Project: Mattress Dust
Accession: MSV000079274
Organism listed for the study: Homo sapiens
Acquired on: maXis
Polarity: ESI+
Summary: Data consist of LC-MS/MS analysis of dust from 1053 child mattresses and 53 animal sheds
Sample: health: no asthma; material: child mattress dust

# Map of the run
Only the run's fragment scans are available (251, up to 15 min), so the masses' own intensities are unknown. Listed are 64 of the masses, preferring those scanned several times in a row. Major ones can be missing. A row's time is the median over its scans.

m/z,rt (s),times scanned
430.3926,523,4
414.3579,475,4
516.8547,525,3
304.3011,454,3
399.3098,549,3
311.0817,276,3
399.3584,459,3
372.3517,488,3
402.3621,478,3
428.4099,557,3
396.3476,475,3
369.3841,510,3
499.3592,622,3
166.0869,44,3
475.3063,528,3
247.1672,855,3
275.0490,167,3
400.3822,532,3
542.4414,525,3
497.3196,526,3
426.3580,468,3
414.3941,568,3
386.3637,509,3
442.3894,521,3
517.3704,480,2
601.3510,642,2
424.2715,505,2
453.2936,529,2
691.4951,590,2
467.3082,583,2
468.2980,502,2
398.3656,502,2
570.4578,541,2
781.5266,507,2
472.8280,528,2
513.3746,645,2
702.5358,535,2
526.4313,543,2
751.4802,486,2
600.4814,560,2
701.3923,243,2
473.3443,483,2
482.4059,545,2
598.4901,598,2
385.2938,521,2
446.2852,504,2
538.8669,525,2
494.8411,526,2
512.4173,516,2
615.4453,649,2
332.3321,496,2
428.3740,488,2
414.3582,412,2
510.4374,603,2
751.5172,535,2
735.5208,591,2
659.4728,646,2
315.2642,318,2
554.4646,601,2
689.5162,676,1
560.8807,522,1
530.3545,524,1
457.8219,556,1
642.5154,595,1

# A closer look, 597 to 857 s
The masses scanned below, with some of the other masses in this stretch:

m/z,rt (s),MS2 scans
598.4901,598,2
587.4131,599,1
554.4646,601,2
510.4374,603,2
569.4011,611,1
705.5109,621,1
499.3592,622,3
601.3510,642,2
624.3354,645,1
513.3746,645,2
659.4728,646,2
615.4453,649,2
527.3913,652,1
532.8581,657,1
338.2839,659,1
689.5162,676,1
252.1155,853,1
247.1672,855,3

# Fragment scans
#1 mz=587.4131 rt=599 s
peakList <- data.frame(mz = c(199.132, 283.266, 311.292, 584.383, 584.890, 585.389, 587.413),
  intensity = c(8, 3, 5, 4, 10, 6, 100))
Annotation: The ion is C30H60NaO9+. This ion alone may not settle the call.

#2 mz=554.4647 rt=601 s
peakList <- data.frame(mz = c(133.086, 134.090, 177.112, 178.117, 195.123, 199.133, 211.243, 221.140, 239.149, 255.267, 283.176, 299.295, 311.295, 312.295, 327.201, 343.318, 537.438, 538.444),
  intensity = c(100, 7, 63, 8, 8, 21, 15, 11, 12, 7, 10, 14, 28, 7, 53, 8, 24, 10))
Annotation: Tentatively CCCCCCCCCCCCCCCOCCOCCOCCOCCOCCOCCOCCO or a related isomer (C29H60O8, [M+NH4]+). Likely class: Organooxygen compounds.
Peak assignments: m/z 537.438 C29H61O8+; m/z 327.201 C14H31O8+; m/z 299.295 C19H39O2+; m/z 283.176 C12H27O7+; m/z 255.267 C17H35O+; m/z 239.149 C10H23O6+; m/z 211.243 C15H31+; m/z 199.133 C11H19O3+; m/z 195.123 C8H19O5+

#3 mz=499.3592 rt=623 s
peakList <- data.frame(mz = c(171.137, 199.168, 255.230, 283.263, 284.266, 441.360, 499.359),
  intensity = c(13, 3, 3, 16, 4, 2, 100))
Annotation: Likely formula C26H52O7 ([M+Na]+, ion C26H52NaO7+). Likely class: Fatty Acyls.
Chance of each structure for C26H52O7 [M+Na]+: CCCCCCCCCCCCCCCC(=O)OCCOCCOCCOCCOCCO 46%; CCCCCCCCOCCOCCOCCOCCOCCOC(=O)CCCCCCC 7%; not listed 47%
Peak assignments: m/z 499.359 C26H52NaO7+ (precursor); m/z 283.263 C18H35O2+; m/z 255.230 C16H31O2+; m/z 199.168 C12H23O2+; m/z 171.137 C10H19O2+

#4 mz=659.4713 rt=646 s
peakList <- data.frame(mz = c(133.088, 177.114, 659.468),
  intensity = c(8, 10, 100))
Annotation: Tentatively CCCCCCCCCCCCCCCCCC(=O)OCCOCCOCCOCCOCCOCCOCCOCCO or a related isomer (C34H68O10, [M+Na]+). A better scan would help confirm this.

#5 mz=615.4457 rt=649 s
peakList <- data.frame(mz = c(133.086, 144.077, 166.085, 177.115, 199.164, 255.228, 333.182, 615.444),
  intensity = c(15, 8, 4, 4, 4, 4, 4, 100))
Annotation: Likely formula C32H64O9 ([M+Na]+, ion C32H64NaO9+). Likely class: Fatty Acyls. This ion alone may not settle the call.

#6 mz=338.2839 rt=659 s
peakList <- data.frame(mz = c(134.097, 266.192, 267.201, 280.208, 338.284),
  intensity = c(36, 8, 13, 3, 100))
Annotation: Likely CC(C)(C)CC(C)(C)c1ccc(Nc2ccc(C(C)(C)C)cc2)cc1 (C24H35N, [M+H]+). Likely class: Benzene and substituted derivatives.
Chance of each structure for C24H35N [M+H]+: CC(C)(C)CC(C)(C)c1ccc(Nc2ccc(C(C)(C)C)cc2)cc1 74%; not listed 26%
Peak assignments: m/z 338.284 C24H36N+ (precursor); m/z 280.208 C20H26N+; m/z 266.192 C19H24N+ from *C(C)(C)c1ccc(Nc2ccc(C(C)(C)C)cc2)cc1; m/z 134.097 C9H12N+

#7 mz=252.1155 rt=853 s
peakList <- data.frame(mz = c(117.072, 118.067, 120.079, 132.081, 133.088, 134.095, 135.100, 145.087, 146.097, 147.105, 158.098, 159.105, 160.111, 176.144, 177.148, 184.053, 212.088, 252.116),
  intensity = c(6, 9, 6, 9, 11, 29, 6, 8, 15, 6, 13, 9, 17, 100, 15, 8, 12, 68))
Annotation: Candidate ion formulas, none certain: C12H18N3OS+ 0.21; C14H19ClNO+ 0.15.

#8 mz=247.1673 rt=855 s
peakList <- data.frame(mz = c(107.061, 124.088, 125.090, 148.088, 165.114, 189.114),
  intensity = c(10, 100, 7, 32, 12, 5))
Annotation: Tentative composition C12H19N6+.
Peak assignments: m/z 189.114 C10H13N4+; m/z 165.114 C8H13N4+; m/z 148.088 C8H10N3+; m/z 124.088 C6H10N3+; m/z 107.061 C6H7N2+

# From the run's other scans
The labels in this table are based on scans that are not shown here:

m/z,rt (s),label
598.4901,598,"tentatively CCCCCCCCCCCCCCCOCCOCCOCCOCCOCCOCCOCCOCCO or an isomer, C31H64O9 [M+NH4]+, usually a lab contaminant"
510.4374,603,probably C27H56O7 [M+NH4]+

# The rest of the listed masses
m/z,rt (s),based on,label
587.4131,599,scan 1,probably C30H60NaO9+
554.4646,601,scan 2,"tentatively CCCCCCCCCCCCCCCOCCOCCOCCOCCOCCOCCOCCO or an isomer, C29H60O8 [M+NH4]+, usually a lab contaminant"
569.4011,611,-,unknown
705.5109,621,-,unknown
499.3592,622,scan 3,probably C26H52O7 [M+Na]+
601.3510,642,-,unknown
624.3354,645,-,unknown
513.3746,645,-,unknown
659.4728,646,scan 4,"tentatively CCCCCCCCCCCCCCCCCC(=O)OCCOCCOCCOCCOCCOCCOCCOCCO or an isomer, C34H68O10 [M+Na]+, usually a lab contaminant"
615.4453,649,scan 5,probably C32H64O9 [M+Na]+
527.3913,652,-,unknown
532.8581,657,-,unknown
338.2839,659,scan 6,"likely CC(C)(C)CC(C)(C)c1ccc(Nc2ccc(C(C)(C)C)cc2)cc1, C24H35N [M+H]+, usually a lab contaminant"
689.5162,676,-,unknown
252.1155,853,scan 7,unknown
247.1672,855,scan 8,tentatively C12H19N6+